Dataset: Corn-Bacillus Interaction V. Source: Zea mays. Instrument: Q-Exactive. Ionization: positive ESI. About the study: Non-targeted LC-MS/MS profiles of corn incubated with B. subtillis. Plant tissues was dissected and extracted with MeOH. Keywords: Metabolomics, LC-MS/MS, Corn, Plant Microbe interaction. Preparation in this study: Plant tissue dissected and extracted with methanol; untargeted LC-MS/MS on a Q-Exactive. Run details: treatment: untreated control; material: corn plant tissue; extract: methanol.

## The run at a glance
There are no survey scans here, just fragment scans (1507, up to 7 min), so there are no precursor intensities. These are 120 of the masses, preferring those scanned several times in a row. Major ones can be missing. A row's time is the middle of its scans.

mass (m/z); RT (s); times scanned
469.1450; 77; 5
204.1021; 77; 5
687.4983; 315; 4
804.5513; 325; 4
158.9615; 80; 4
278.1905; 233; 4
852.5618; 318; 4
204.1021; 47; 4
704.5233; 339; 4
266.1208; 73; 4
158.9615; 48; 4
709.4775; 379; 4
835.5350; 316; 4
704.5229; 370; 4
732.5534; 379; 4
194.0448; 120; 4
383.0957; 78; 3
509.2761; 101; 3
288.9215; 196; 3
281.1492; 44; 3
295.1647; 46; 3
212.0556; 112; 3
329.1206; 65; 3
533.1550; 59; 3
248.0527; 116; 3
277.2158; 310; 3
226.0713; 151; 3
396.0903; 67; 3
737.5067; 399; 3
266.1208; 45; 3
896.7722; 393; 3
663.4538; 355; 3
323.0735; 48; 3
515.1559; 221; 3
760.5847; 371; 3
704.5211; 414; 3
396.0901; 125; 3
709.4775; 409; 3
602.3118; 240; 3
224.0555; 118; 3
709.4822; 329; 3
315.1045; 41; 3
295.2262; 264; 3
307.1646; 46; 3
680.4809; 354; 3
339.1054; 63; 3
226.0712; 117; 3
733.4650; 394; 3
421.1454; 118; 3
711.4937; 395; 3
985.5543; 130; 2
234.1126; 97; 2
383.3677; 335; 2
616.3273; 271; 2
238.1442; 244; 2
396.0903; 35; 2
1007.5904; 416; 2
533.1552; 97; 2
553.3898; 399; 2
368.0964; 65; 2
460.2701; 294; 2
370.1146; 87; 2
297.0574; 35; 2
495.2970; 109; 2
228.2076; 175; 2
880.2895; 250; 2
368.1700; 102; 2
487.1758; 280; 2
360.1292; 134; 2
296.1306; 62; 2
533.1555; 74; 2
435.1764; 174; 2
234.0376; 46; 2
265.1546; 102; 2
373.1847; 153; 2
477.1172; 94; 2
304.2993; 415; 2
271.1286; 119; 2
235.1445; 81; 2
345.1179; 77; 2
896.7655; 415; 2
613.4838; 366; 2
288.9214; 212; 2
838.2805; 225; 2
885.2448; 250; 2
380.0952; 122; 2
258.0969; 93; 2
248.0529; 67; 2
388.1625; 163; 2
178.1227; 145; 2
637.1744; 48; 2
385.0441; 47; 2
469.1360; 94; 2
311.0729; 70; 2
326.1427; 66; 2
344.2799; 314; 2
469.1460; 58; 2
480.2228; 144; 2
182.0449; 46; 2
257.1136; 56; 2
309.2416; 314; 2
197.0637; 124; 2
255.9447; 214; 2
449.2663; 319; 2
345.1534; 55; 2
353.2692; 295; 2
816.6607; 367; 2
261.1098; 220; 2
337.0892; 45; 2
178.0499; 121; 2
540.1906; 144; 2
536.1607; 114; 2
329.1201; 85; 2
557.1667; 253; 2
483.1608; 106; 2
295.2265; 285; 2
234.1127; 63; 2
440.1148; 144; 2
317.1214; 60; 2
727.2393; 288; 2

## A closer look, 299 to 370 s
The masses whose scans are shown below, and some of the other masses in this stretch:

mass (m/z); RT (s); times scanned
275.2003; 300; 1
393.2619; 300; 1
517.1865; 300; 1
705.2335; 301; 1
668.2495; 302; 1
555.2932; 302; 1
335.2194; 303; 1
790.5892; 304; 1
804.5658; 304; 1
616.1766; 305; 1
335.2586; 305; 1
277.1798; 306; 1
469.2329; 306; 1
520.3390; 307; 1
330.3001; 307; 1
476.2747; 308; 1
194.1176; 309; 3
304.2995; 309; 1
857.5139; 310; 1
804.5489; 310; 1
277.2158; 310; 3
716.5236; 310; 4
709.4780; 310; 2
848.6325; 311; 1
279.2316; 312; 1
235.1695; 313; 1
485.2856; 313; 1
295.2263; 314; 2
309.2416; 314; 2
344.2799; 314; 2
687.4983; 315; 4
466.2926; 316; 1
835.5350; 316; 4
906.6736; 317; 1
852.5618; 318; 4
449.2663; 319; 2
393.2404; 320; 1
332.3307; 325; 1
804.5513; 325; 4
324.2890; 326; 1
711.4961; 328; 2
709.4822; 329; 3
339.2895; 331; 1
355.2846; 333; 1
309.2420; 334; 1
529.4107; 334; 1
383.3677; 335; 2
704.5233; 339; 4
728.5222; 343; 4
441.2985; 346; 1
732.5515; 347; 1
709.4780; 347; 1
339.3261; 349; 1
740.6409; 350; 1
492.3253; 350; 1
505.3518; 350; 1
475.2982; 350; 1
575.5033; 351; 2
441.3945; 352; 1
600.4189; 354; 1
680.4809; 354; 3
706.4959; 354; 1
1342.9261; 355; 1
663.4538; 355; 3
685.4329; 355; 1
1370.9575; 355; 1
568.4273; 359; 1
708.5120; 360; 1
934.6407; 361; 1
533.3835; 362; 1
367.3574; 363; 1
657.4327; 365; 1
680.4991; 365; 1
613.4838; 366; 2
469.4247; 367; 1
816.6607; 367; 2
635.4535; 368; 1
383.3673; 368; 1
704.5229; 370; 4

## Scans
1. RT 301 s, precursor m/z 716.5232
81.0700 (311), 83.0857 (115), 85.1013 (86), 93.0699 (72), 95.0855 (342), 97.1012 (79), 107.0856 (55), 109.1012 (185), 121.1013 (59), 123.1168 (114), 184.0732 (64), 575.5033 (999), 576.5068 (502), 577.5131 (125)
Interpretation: Composition C39H75NO8P+; not identified further. (p = 1.00). Likely class: Glycerophospholipids.
Assigned peaks: 81.0700 C6H9+ | 83.0857 C6H11+ | 85.1013 C6H13+ | 93.0699 C7H9+ | 95.0855 C7H11+ | 97.1012 C7H13+ | 107.0856 C8H11+ | 109.1012 C8H13+ | 121.1013 C9H13+ | 123.1168 C9H15+ | 184.0732 C5H15NO4P+ | 575.5033 C37H67O4+

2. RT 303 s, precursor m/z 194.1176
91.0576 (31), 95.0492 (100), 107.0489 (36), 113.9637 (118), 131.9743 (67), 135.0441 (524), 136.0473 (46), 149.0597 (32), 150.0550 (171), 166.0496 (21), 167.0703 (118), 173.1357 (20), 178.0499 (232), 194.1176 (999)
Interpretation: Composition C11H16NO2+; not identified further. (p = 0.97).
Assigned peaks: 95.0492 C6H7O+ (C5H9NO lost) | 107.0489 C7H7O+ (C4H9NO lost) | 135.0441 C8H7O2+ (C3H9N lost) | 149.0597 C9H9O2+ (C2H7N lost) | 150.0550 C8H8NO2+ (C3H8 lost) | 194.1176 C11H16NO2+ (precursor)

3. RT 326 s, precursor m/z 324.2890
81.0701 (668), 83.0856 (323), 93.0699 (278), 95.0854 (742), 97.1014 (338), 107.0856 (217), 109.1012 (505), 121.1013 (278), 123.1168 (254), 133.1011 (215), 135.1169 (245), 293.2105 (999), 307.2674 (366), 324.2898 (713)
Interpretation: Composition C20H38NO2+; not identified further. (p = 1.00).
Assigned peaks: 81.0701 C6H9+ | 83.0856 C6H11+ | 93.0699 C7H9+ | 95.0854 C7H11+ | 97.1014 C7H13+ | 107.0856 C8H11+ | 109.1012 C8H13+ | 121.1013 C9H13+ | 123.1168 C9H15+ | 133.1011 C10H13+ | 135.1169 C10H15+ | 324.2898 C20H38NO2+ (precursor)

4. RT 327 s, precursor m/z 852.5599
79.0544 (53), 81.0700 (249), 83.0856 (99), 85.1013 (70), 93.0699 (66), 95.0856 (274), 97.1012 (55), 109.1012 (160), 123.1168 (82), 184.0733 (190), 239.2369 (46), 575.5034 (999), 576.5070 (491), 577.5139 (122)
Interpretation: PI 34:2, C43H79O13P, [M+NH4]+; phosphatidylinositol by its class-specific fragments.
Assigned peaks: 79.0544 C6H7+ | 81.0700 C6H9+ | 83.0856 C6H11+ | 85.1013 C6H13+ | 93.0699 C7H9+ | 95.0856 C7H11+ | 97.1012 C7H13+ | 109.1012 C8H13+ | 123.1168 C9H15+ | 239.2369 C16H31O+ | 575.5034 C37H67O4+

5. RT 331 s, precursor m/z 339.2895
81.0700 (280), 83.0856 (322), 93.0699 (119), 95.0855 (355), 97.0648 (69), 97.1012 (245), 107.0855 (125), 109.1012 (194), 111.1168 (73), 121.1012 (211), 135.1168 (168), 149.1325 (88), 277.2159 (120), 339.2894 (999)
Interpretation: Composition C21H39O3+; not identified further. (p = 1.00). Likely class: Glycerolipids. Possibly formed in the source.
Assigned peaks: 81.0700 C6H9+ | 83.0856 C6H11+ | 93.0699 C7H9+ | 95.0855 C7H11+ | 97.0648 C6H9O+ | 97.1012 C7H13+ | 107.0855 C8H11+ | 109.1012 C8H13+ | 111.1168 C8H15+ | 121.1012 C9H13+ | 135.1168 C10H15+ | 149.1325 C11H17+ | 277.2159 C18H29O2+ | 339.2894 C21H39O3+ (precursor)

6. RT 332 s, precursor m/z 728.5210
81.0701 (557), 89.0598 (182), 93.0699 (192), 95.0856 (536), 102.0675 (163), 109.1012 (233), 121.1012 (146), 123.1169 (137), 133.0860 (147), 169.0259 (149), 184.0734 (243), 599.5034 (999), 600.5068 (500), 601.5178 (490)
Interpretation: Ion formula probably C40H75NO8P+. (p = 0.85).
Assigned peaks: 81.0701 C6H9+ | 93.0699 C7H9+ | 95.0856 C7H11+ | 109.1012 C8H13+ | 121.1012 C9H13+ | 123.1169 C9H15+ | 169.0259 C4H10O5P+ | 184.0734 C5H15NO4P+ | 599.5034 C39H67O4+ | 601.5178 C39H69O4+

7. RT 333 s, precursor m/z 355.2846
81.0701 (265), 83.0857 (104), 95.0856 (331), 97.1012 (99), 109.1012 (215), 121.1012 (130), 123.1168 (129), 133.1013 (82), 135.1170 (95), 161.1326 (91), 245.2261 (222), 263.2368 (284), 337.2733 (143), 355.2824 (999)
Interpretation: Likely formula C21H38O4 ([M+H]+, ion C21H39O4+). (p = 0.95).
Assigned peaks: 81.0701 C6H9+ | 83.0857 C6H11+ | 95.0856 C7H11+ | 97.1012 C7H13+ | 109.1012 C8H13+ | 121.1012 C9H13+ | 123.1168 C9H15+ | 133.1013 C10H13+ | 135.1170 C10H15+ | 161.1326 C12H17+ | 245.2261 C18H29+ | 263.2368 C18H31O+ (C3H8O3 lost) | 337.2733 C21H37O3+ (H2O lost) | 355.2824 C21H39O4+ (precursor)

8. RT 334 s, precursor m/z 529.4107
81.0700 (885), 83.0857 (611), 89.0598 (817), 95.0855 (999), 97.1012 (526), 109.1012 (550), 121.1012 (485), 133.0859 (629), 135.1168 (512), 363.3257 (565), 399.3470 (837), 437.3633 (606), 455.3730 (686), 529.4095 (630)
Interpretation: Ion formula probably C30H57O7+. (p = 0.56).
Assigned peaks: 81.0700 C6H9+ | 83.0857 C6H11+ | 95.0855 C7H11+ | 97.1012 C7H13+ | 109.1012 C8H13+ | 121.1012 C9H13+ | 135.1168 C10H15+ | 363.3257 C24H43O2+ | 399.3470 C24H47O4+ | 437.3633 C27H49O4+ (C3H8O3 lost) | 455.3730 C27H51O5+ (C3H6O2 lost) | 529.4095 C30H57O7+ (precursor)

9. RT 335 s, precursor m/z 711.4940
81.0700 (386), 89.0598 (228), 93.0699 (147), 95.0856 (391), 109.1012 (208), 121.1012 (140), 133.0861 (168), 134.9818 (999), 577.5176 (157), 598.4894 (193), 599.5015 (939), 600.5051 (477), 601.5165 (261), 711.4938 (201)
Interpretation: Ion formula probably C40H72O8P+. (p = 0.76).
Assigned peaks: 81.0700 C6H9+ | 93.0699 C7H9+ | 95.0856 C7H11+ | 109.1012 C8H13+ | 121.1012 C9H13+ | 577.5176 C37H69O4+ | 599.5015 C39H67O4+ | 601.5165 C39H69O4+ | 711.4938 C40H72O8P+ (precursor)

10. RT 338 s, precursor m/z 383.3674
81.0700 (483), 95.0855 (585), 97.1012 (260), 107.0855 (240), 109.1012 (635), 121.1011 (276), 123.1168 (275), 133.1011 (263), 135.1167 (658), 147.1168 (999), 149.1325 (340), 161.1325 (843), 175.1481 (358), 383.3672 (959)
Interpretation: Composition C28H47+; not identified further. (p = 1.00). Likely class: Steroids and steroid derivatives.
Assigned peaks: 81.0700 C6H9+ | 95.0855 C7H11+ | 97.1012 C7H13+ | 107.0855 C8H11+ | 109.1012 C8H13+ | 121.1011 C9H13+ | 123.1168 C9H15+ | 133.1011 C10H13+ | 135.1167 C10H15+ | 147.1168 C11H15+ | 149.1325 C11H17+ | 161.1325 C12H17+ | 175.1481 C13H19+ | 383.3672 C28H47+ (precursor)
Chance of each structure: Campesterol, CC(C)C(C)CCC(C)C1CCC2C3CC=C4CC(O)CCC4(C)C3CCC12C as [M+H-H2O]+ (0.26) | 6alpha-hydroxycampestanol, CC(C)C(C)CCC(C)C1CCC2C3CC(O)C4CC(O)CCC4(C)C3CCC12C as [M+H-2H2O]+ (0.04) | none of these (0.70)

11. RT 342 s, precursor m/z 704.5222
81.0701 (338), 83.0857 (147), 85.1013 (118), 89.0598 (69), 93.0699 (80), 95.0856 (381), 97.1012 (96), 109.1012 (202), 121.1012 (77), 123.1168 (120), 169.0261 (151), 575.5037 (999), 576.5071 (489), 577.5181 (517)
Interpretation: Likely formula C38H71O8P ([M+NH4]+, ion C38H75NO8P+). (p = 0.96). Likely class: Glycerophospholipids.
Assigned peaks: 81.0701 C6H9+ | 83.0857 C6H11+ | 85.1013 C6H13+ | 93.0699 C7H9+ | 95.0856 C7H11+ | 97.1012 C7H13+ | 109.1012 C8H13+ | 121.1012 C9H13+ | 123.1168 C9H15+ | 169.0261 C4H10O5P+ | 575.5037 C37H67O4+ | 577.5181 C37H69O4+

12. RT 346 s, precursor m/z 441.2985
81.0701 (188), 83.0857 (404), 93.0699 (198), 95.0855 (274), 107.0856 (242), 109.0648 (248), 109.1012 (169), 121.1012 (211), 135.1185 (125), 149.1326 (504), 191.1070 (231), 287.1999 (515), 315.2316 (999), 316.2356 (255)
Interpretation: Likely formula C28H40O4 ([M+H]+, ion C28H41O4+). (p = 0.82).
Assigned peaks: 81.0701 C6H9+ | 83.0857 C6H11+ | 93.0699 C7H9+ | 95.0855 C7H11+ | 107.0856 C8H11+ | 109.0648 C7H9O+ | 109.1012 C8H13+ | 121.1012 C9H13+ | 149.1326 C11H17+ | 191.1070 C12H15O2+ | 287.1999 C19H27O2+ | 315.2316 C21H31O2+
Chance of each structure for C28H40O4 [M+H]+: Jiangxienone, CC(C)C(C)C=CC(C)C1CCC2C(=CC(=O)OC3(C)CCC=CC3=O)C(=O)CCC21C (0.16) | none of these (0.84)

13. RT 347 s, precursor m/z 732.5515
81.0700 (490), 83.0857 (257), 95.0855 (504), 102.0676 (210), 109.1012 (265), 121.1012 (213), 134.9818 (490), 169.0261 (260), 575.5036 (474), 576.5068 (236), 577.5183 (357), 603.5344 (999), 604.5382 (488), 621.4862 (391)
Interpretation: Likely formula C40H78NO8P ([M+H]+, ion C40H79NO8P+). (p = 0.73).
Assigned peaks: 81.0700 C6H9+ | 83.0857 C6H11+ | 95.0855 C7H11+ | 109.1012 C8H13+ | 121.1012 C9H13+ | 169.0261 C4H10O5P+ | 575.5036 C37H67O4+ | 577.5183 C37H69O4+ | 603.5344 C39H71O4+ | 621.4862 C34H70O7P+
Chance of each structure for C40H75O8P [M+NH4]+: CCCCCC=CCC=CCCCCCCCC(=O)OC(COC(=O)CCCCCCCCCCCCCCC)COP(=O)(O)OCCC (0.10) | CCCCCC=CCC=CCCCCCCCCCC(=O)OC(COC(=O)CCCCCCCCCCCCCCC)COP(=O)(O)OC (0.04) | CCCCCCCCC=CCCCCCCCC(=O)OCC(COP(=O)(O)OC)OC(=O)CCCCCCCC=CCCCCCCCC (0.04) | none of these (0.82)

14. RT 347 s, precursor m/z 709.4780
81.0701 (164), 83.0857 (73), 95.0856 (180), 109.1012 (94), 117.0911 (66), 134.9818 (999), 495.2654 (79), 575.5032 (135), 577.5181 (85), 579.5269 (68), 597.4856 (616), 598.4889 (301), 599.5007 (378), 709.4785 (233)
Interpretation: Likely formula C38H71O8P ([M+Na]+, ion C38H71NaO8P+). (p = 0.98). Likely class: Glycerophospholipids.
Assigned peaks: 81.0701 C6H9+ | 83.0857 C6H11+ | 95.0856 C7H11+ | 109.1012 C8H13+ | 117.0911 C6H13O2+ | 134.9818 CH5NaO4P+ | 599.5007 C37H68NaO4+ | 709.4785 C38H71NaO8P+ (precursor)
Chance of each structure for C38H71O8P [M+Na]+: CCCCCC=CCC=CCCCCCCCC(=O)OC(COC(=O)CCCCCCCCCCCCCCC)COP(=O)(O)OC (0.21) | CCCC=CCC=CCCCCCCCC(=O)OC(COC(=O)CCCCCCCCCCCCCCCCC)COP(=O)(O)OC (0.04) | CCCCCC=CCC=CCCCCCCCCCC(=O)OC(COC(=O)CCCCCCCCCCCCC)COP(=O)(O)OC (0.03) | CCCCCCC=CCC=CCCCCCCCC(=O)OC(COC(=O)CCCCCCCCCCCCCC)COP(=O)(O)OC (0.03) | none of these (0.69)

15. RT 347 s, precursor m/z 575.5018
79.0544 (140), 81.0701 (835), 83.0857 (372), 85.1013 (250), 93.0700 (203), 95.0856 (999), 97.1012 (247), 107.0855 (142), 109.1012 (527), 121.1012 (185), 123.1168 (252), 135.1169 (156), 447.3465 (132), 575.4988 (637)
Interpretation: By mass alone: 135.1169 C10H15+, 123.1168 C9H15+, 121.1012 C9H13+, 109.1012 C8H13+, 107.0855 C8H11+, 97.1012 C7H13+, 95.0856 C7H11+, 93.0700 C7H9+, 85.1013 C6H13+, 83.0857 C6H11+, 81.0701 C6H9+, 79.0544 C6H7+. Formula candidates: C37H67O4+ 0.50. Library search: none.

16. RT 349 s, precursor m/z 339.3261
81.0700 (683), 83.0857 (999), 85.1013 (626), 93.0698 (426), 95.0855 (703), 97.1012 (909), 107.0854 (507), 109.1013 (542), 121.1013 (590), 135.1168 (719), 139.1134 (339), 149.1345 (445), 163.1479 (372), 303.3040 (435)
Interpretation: Tentatively the lipid FA 18:1 ester of butanol (C22H42O2, [M+H]+). (p = 0.65).
Assigned peaks: 81.0700 C6H9+ | 83.0857 C6H11+ | 85.1013 C6H13+ | 93.0698 C7H9+ | 95.0855 C7H11+ | 97.1012 C7H13+ | 107.0854 C8H11+ | 109.1013 C8H13+ | 121.1013 C9H13+ | 135.1168 C10H15+ | 163.1479 C12H19+ | 303.3040 C22H39+ (2 H2O lost)

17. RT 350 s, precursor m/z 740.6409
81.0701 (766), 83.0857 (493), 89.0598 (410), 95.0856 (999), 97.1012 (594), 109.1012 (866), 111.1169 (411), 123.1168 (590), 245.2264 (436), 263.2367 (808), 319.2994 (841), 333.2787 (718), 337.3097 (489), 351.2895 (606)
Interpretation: Ion formula probably C44H86NO7+. (p = 0.63).
Assigned peaks: 81.0701 C6H9+ | 83.0857 C6H11+ | 95.0856 C7H11+ | 97.1012 C7H13+ | 109.1012 C8H13+ | 111.1169 C8H15+ | 123.1168 C9H15+ | 245.2264 C18H29+ | 263.2367 C18H31O+ | 319.2994 C22H39O+ | 333.2787 C22H37O2+ | 337.3097 C22H41O2+ | 351.2895 C22H39O3+

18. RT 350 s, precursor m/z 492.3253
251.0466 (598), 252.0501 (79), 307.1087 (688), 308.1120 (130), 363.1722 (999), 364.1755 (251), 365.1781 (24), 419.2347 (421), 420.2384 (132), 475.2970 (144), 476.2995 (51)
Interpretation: [M+NH4]+ of C28H43O4P; best candidate, uncertain: bis(2,4-ditert-butylphenyl) hydrogen phosphate, CC(C)(C)c1ccc(OP(=O)(O)Oc2ccc(C(C)(C)C)cc2C(C)(C)C)c(C(C)(C)C)c1. (p = 0.64). Likely class: Organic phosphoric acids and derivatives.
Assigned peaks: 251.0466 C12H12O4P+ | 307.1087 C16H20O4P+ | 363.1722 C20H28O4P+ | 419.2347 C24H36O4P+ (C4H11N lost) | 475.2970 C28H44O4P+ (NH3 lost)
Chance of each structure for C28H43O4P [M+NH4]+: bis(2,4-ditert-butylphenyl) hydrogen phosphate, CC(C)(C)c1ccc(OP(=O)(O)Oc2ccc(C(C)(C)C)cc2C(C)(C)C)c(C(C)(C)C)c1 (0.64) | bis(2,6-ditert-butylphenyl) hydrogen phosphate, CC(C)(C)c1cccc(C(C)(C)C)c1OP(=O)(O)Oc1c(C(C)(C)C)cccc1C(C)(C)C (0.04) | bis(3,5-ditert-butylphenyl) hydrogen phosphate, CC(C)(C)c1cc(OP(=O)(O)Oc2cc(C(C)(C)C)cc(C(C)(C)C)c2)cc(C(C)(C)C)c1 (0.03) | none of these (0.29)

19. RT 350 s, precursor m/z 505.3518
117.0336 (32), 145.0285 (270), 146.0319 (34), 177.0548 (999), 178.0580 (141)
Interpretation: Composition C30H49O6+; not identified further. (p = 1.00). Likely class: Cinnamic acids and derivatives.
Assigned peaks: 145.0285 C9H5O2+ | 177.0548 C10H9O3+

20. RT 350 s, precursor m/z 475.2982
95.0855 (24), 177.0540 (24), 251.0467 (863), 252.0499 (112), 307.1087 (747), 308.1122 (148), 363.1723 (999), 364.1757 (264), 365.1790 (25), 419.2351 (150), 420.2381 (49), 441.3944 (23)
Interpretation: Comes out with scan 18, and together they fit one molecule, C28H43O4P, as [M+NH4]+ there and [M+H]+ here. The ion is then C28H44O4P+.
Assigned peaks: 251.0467 C12H12O4P+ | 307.1087 C16H20O4P+ | 363.1723 C20H28O4P+ | 419.2351 C24H36O4P+ (C4H8 lost)

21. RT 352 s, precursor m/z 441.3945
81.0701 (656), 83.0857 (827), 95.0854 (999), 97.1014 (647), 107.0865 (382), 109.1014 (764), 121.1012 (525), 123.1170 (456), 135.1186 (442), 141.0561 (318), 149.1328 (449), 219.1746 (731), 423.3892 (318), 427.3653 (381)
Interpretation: Tentatively the lipid MG 24:1 (C27H52O4, [M+H]+). (p = 0.57).
Assigned peaks: 81.0701 C6H9+ | 83.0857 C6H11+ | 95.0854 C7H11+ | 97.1014 C7H13+ | 107.0865 C8H11+ | 109.1014 C8H13+ | 121.1012 C9H13+ | 123.1170 C9H15+ | 149.1328 C11H17+ | 219.1746 C15H23O+

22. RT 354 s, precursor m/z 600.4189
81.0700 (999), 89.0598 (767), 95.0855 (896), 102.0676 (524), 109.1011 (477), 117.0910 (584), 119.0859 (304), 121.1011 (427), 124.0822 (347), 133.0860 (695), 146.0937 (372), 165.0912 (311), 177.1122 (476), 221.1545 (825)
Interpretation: By mass alone: 133.0860 C6H13O3+, 121.1011 C9H13+, 119.0859 C9H11+, 117.0910 C6H13O2+, 109.1011 C8H13+, 95.0855 C7H11+, 89.0598 C4H9O2+, 81.0700 C6H9+. Possible markers: 133.0860 (polyethylene glycol unit), 89.0598 (polyethylene glycol unit). No confident formula. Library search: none.

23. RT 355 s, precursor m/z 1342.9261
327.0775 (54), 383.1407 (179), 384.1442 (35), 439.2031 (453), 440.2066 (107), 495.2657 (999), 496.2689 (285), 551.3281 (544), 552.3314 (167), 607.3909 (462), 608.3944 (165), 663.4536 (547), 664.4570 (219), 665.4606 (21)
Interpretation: Ion formula probably C84H130NO8P2+. Another ion of the same compound would help confirm this. Much of the strong signal is not assigned to this ion.

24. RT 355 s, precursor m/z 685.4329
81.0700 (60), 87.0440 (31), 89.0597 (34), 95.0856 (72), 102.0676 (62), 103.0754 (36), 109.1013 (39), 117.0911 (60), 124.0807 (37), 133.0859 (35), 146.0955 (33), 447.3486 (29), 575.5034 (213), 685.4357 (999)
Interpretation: By mass alone: 133.0859 C6H13O3+, 117.0911 C6H13O2+, 109.1013 C8H13+, 103.0754 C5H11O2+, 95.0856 C7H11+, 89.0597 C4H9O2+, 87.0440 C4H7O2+, 81.0700 C6H9+. Possible markers: 133.0859 (polyethylene glycol unit), 89.0597 (polyethylene glycol unit). No confident formula. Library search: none.

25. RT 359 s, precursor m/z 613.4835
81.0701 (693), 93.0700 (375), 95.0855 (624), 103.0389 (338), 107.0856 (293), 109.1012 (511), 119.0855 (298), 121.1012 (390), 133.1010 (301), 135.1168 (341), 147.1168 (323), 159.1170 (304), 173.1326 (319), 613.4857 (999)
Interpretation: Likely formula C39H64O5 ([M+H]+, ion C39H65O5+). (p = 0.94). Likely class: Glycerolipids.
Assigned peaks: 81.0701 C6H9+ | 93.0700 C7H9+ | 95.0855 C7H11+ | 103.0389 C4H7O3+ | 107.0856 C8H11+ | 109.1012 C8H13+ | 119.0855 C9H11+ | 121.1012 C9H13+ | 133.1010 C10H13+ | 135.1168 C10H15+ | 147.1168 C11H15+ | 159.1170 C12H15+ | 173.1326 C13H17+ | 613.4857 C39H65O5+ (precursor)

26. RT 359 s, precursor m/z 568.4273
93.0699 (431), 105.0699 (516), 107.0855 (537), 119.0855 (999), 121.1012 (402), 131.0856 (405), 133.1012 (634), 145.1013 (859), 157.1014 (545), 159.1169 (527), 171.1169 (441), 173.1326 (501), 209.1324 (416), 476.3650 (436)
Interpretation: By mass alone: 173.1326 C13H17+, 171.1169 C13H15+, 159.1169 C12H15+, 157.1014 C12H13+, 145.1013 C11H13+, 133.1012 C10H13+, 131.0856 C10H11+, 121.1012 C9H13+, 119.0855 C9H11+, 107.0855 C8H11+, 105.0699 C8H9+, 93.0699 C7H9+. Formula candidates: C36H59NO2P+ 0.09. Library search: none.

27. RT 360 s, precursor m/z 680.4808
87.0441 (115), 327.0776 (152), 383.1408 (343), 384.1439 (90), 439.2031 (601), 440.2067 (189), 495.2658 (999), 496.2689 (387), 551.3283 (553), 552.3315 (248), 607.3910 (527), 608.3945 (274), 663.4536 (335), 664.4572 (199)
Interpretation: Likely Tris(2,4-di-tert-butylphenyl)phosphate, CC(C)(C)c1ccc(OP(=O)(Oc2ccc(C(C)(C)C)cc2C(C)(C)C)Oc2ccc(C(C)(C)C)cc2C(C)(C)C)c(C(C)(C)C)c1 (C42H63O4P, [M+NH4]+). (p = 0.85). Likely class: Organic phosphoric acids and derivatives.
Assigned peaks: 327.0776 C18H16O4P+ | 383.1408 C22H24O4P+ | 439.2031 C26H32O4P+ | 495.2658 C30H40O4P+ | 551.3283 C34H48O4P+ | 607.3910 C38H56O4P+ (C4H11N lost) | 663.4536 C42H64O4P+ (NH3 lost)
Chance of each structure for C42H63O4P [M+NH4]+: Tris(2,4-di-tert-butylphenyl)phosphate, CC(C)(C)c1ccc(OP(=O)(Oc2ccc(C(C)(C)C)cc2C(C)(C)C)Oc2ccc(C(C)(C)C)cc2C(C)(C)C)c(C(C)(C)C)c1 (0.85) | none of these (0.15)

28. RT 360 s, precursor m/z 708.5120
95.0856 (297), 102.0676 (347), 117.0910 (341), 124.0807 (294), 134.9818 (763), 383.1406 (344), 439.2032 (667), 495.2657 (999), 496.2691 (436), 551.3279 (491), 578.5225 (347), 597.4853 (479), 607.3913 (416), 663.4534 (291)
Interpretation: Losses from the precursor: C2H7N to 663.4534. By mass alone: 117.0910 C6H13O2+, 95.0856 C7H11+. No confident formula. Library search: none.

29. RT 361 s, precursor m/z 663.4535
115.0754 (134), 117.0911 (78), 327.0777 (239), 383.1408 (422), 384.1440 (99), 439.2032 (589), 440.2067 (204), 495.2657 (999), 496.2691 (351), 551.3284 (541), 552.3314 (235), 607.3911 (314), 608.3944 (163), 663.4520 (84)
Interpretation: Comes out with scan 27, and the two masses fit one molecule, C42H63O4P, as [M+NH4]+ there and [M+H]+ here. Level 2: Tris(2,4-di-tert-butylphenyl)phosphate | C42H63O4P | [M+H]+ | CC(C)(C)c1ccc(OP(=O)(Oc2ccc(C(C)(C)C)cc2C(C)(C)C)Oc2ccc(C(C)(C)C)cc2C(C)(C)C)c(C(C)(C)C)c1 A positional isomer or stereoisomer could give the same spectrum. Belongs to Organic phosphoric acids and derivatives.
Assigned peaks: 327.0777 C18H16O4P+ | 383.1408 C22H24O4P+ | 439.2032 C26H32O4P+ | 495.2657 C30H40O4P+ | 551.3284 C34H48O4P+ | 607.3911 C38H56O4P+ (C4H8 lost) | 663.4520 C42H64O4P+ (precursor)

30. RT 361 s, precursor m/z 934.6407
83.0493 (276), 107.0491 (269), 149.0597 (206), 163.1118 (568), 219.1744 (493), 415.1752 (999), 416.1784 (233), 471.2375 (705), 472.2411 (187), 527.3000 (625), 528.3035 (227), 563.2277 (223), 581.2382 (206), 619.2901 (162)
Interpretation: Likely CC(C)(C)c1cc(CCC(=O)OCC(CO)(COC(=O)CCc2cc(C(C)(C)C)c(O)c(C(C)(C)C)c2)COC(=O)CCc2cc(C(C)(C)C)c(O)c(C(C)(C)C)c2)cc(C(C)(C)C)c1O (C56H84O10, [M+NH4]+). (p = 0.75).
Assigned peaks: 83.0493 C5H7O+ | 107.0491 C7H7O+ hydroxybenzyl | 149.0597 C9H9O2+ | 163.1118 C11H15O+ | 219.1744 C15H23O+ (piece *Cc1cc(C(C)(C)C)c(O)c(C(C)(C)C)c1) | 415.1752 C23H27O7+ | 471.2375 C27H35O7+ | 527.3000 C31H43O7+ | 581.2382 C32H37O10+
Chance of each structure for C56H84O10 [M+NH4]+: CC(C)(C)c1cc(CCC(=O)OCC(CO)(COC(=O)CCc2cc(C(C)(C)C)c(O)c(C(C)(C)C)c2)COC(=O)CCc2cc(C(C)(C)C)c(O)c(C(C)(C)C)c2)cc(C(C)(C)C)c1O (0.75) | none of these (0.25)

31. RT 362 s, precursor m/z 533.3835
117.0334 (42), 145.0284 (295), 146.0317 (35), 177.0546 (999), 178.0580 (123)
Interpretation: [M+H]+ of C32H52O6; probably COc1cc(C=CC(=O)OCCCCCCCCCCCCCCCCCCCCCC(=O)O)ccc1O or a near isomer. (p = 0.71). Likely class: Cinnamic acids and derivatives.
Assigned peaks: 117.0334 C8H5O+ | 145.0284 C9H5O2+ | 177.0546 C10H9O3+

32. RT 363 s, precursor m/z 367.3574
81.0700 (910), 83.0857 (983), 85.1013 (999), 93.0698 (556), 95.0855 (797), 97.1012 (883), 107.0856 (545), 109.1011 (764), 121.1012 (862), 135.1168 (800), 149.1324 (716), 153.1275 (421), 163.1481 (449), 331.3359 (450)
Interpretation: Tentatively the lipid FA 24:1 (C24H46O2, [M+H]+). (p = 0.54).
Assigned peaks: 81.0700 C6H9+ | 83.0857 C6H11+ | 85.1013 C6H13+ | 93.0698 C7H9+ | 95.0855 C7H11+ | 97.1012 C7H13+ | 107.0856 C8H11+ | 109.1011 C8H13+ | 121.1012 C9H13+ | 135.1168 C10H15+ | 149.1324 C11H17+ | 153.1275 C10H17O+ | 163.1481 C12H19+ | 331.3359 C24H43+ (2 H2O lost)

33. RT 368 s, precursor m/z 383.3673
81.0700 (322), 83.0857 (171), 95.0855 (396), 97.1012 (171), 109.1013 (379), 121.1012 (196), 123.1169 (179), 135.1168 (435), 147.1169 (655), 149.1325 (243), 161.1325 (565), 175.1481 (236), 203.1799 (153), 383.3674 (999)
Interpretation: Composition C28H47+; not identified further. (p = 1.00). Likely class: Steroids and steroid derivatives.
Assigned peaks: 81.0700 C6H9+ | 83.0857 C6H11+ | 95.0855 C7H11+ | 97.1012 C7H13+ | 109.1013 C8H13+ | 121.1012 C9H13+ | 123.1169 C9H15+ | 135.1168 C10H15+ | 147.1169 C11H15+ | 149.1325 C11H17+ | 161.1325 C12H17+ | 175.1481 C13H19+ | 203.1799 C15H23+ | 383.3674 C28H47+ (precursor)
Chance of each structure: Campesterol, CC(C)C(C)CCC(C)C1CCC2C3CC=C4CC(O)CCC4(C)C3CCC12C as [M+H-H2O]+ (0.26) | 6alpha-hydroxycampestanol, CC(C)C(C)CCC(C)C1CCC2C3CC(O)C4CC(O)CCC4(C)C3CCC12C as [M+H-2H2O]+ (0.04) | none of these (0.70)

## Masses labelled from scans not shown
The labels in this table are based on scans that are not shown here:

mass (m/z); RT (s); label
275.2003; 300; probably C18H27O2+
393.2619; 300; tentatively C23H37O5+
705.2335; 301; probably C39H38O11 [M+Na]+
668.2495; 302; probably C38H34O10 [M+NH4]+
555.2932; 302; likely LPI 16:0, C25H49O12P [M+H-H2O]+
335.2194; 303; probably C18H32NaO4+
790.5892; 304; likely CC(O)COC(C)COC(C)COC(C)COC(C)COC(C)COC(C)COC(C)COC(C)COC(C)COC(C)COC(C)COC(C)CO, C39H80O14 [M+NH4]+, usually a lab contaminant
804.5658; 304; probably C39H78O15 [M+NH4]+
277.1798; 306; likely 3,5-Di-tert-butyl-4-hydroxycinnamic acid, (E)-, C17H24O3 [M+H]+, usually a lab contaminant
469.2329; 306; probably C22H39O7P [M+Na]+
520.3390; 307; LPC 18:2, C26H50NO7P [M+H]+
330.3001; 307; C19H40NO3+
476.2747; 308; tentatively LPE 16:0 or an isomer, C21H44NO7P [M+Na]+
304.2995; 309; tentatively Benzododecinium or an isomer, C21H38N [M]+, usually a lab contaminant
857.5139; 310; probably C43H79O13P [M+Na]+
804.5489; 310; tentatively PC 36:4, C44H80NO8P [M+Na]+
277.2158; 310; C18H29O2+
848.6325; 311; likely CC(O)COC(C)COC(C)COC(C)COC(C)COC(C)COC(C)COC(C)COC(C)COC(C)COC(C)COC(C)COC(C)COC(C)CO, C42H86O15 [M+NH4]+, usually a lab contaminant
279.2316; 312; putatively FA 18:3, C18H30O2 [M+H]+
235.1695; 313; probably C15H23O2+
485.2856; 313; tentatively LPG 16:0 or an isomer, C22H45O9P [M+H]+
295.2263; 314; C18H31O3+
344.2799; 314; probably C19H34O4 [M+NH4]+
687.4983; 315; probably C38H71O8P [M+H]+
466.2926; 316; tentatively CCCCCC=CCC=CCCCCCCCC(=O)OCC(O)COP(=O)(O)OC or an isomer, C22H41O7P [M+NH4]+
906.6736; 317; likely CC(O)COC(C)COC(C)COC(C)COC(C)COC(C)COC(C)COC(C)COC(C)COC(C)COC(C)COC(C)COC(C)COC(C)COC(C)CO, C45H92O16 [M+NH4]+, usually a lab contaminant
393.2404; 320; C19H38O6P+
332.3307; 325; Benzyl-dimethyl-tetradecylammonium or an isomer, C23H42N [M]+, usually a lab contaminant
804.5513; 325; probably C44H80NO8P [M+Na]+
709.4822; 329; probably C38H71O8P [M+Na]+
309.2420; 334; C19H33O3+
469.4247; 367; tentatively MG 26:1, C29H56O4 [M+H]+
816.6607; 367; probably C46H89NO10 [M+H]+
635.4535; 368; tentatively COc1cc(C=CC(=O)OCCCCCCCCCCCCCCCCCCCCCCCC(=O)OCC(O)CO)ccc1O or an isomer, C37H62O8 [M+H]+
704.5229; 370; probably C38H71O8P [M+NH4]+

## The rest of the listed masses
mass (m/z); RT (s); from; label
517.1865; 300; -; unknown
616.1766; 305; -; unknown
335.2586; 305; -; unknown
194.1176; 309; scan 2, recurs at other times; C11H16NO2+ (perhaps background, or a peak's tail)
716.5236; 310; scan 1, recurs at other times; C39H75NO8P+ (perhaps background, or a peak's tail)
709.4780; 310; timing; probably [M+Na]+ of the molecule that gives 687.4983 (C38H71O8P)
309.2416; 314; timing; probably [M+H-H2O]+ of the molecule that gives 344.2799 (C19H34O4)
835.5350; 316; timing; probably [M+H]+ of the molecule that gives 852.5618 (PI 34:2)
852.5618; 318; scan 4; PI 34:2, C43H79O13P [M+NH4]+
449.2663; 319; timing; probably [M+H]+ of the molecule that gives 466.2926 (tentatively CCCCCC=CCC=CCCCCCCCC(=O)OCC(O)COP(=O)(O)OC or an isomer)
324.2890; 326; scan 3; C20H38NO2+
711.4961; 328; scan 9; tentatively C40H72O8P+
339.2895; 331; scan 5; C21H39O3+
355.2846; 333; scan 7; probably C21H38O4 [M+H]+
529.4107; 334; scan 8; tentatively C30H57O7+
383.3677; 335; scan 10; C28H47+
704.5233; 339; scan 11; probably C38H71O8P [M+NH4]+
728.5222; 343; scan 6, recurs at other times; tentatively C40H75NO8P+ (perhaps background, or a peak's tail)
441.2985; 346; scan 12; probably C28H40O4 [M+H]+
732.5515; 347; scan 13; probably C40H78NO8P [M+H]+
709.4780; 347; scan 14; probably C38H71O8P [M+Na]+
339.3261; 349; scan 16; tentatively FA 18:1 ester of butanol, C22H42O2 [M+H]+
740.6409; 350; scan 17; tentatively C44H86NO7+
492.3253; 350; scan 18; tentatively bis(2,4-ditert-butylphenyl) hydrogen phosphate, C28H43O4P [M+NH4]+, usually a lab contaminant
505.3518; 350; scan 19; C30H49O6+
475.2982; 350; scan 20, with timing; probably [M+H]+ of the molecule that gives 492.3253 (C28H43O4P), usually a lab contaminant
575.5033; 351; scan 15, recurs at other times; unknown (perhaps background, or a peak's tail)
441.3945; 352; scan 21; tentatively MG 24:1, C27H52O4 [M+H]+
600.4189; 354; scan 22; unknown
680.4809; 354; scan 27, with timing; probably [M+NH4]+ of the molecule that gives 663.4538 (putatively Tris(2,4-di-tert-butylphenyl)phosphate), usually a lab contaminant
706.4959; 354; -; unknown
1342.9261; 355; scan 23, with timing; probably [2M+NH4]+ of the molecule that gives 663.4538 (putatively Tris(2,4-di-tert-butylphenyl)phosphate), usually a lab contaminant
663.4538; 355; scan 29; putatively Tris(2,4-di-tert-butylphenyl)phosphate, C42H63O4P [M+H]+, usually a lab contaminant
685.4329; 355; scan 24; unknown
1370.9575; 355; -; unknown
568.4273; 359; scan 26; unknown
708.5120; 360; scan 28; unknown
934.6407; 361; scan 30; likely CC(C)(C)c1cc(CCC(=O)OCC(CO)(COC(=O)CCc2cc(C(C)(C)C)c(O)c(C(C)(C)C)c2)COC(=O)CCc2cc(C(C)(C)C)c(O)c(C(C)(C)C)c2)cc(C(C)(C)C)c1O, C56H84O10 [M+NH4]+, usually a lab contaminant
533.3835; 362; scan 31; likely COc1cc(C=CC(=O)OCCCCCCCCCCCCCCCCCCCCCC(=O)O)ccc1O or an isomer, C32H52O6 [M+H]+
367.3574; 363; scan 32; tentatively FA 24:1, C24H46O2 [M+H]+
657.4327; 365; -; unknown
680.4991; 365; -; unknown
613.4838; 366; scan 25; probably C39H64O5 [M+H]+
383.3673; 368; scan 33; C28H47+

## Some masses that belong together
- At 314 s, 2 masses probably come from one molecule, C19H34O4: 344.2799 [M+NH4]+ and 309.2416 [M+H-H2O]+.
- At 315 s, 2 masses probably come from one molecule, C38H71O8P: 687.4983 [M+H]+ and 709.4780 [M+Na]+.
- At 316 s, 2 masses probably come from one molecule, tentatively CCCCCC=CCC=CCCCCCCCC(=O)OCC(O)COP(=O)(O)OC or an isomer (C22H41O7P): 466.2926 [M+NH4]+ and 449.2663 [M+H]+.
- At 318 s, 2 masses probably come from one molecule, PI 34:2 (C43H79O13P): 852.5618 [M+NH4]+ and 835.5350 [M+H]+.
- At 350 s, 2 masses probably come from one molecule, tentatively bis(2,4-ditert-butylphenyl) hydrogen phosphate (C28H43O4P), usually a lab contaminant: 492.3253 [M+NH4]+ and 475.2982 [M+H]+.
- At 355 s, 3 masses probably come from one molecule, putatively Tris(2,4-di-tert-butylphenyl)phosphate (C42H63O4P), usually a lab contaminant: 663.4538 [M+H]+, 680.4809 [M+NH4]+ and 1342.9261 [2M+NH4]+.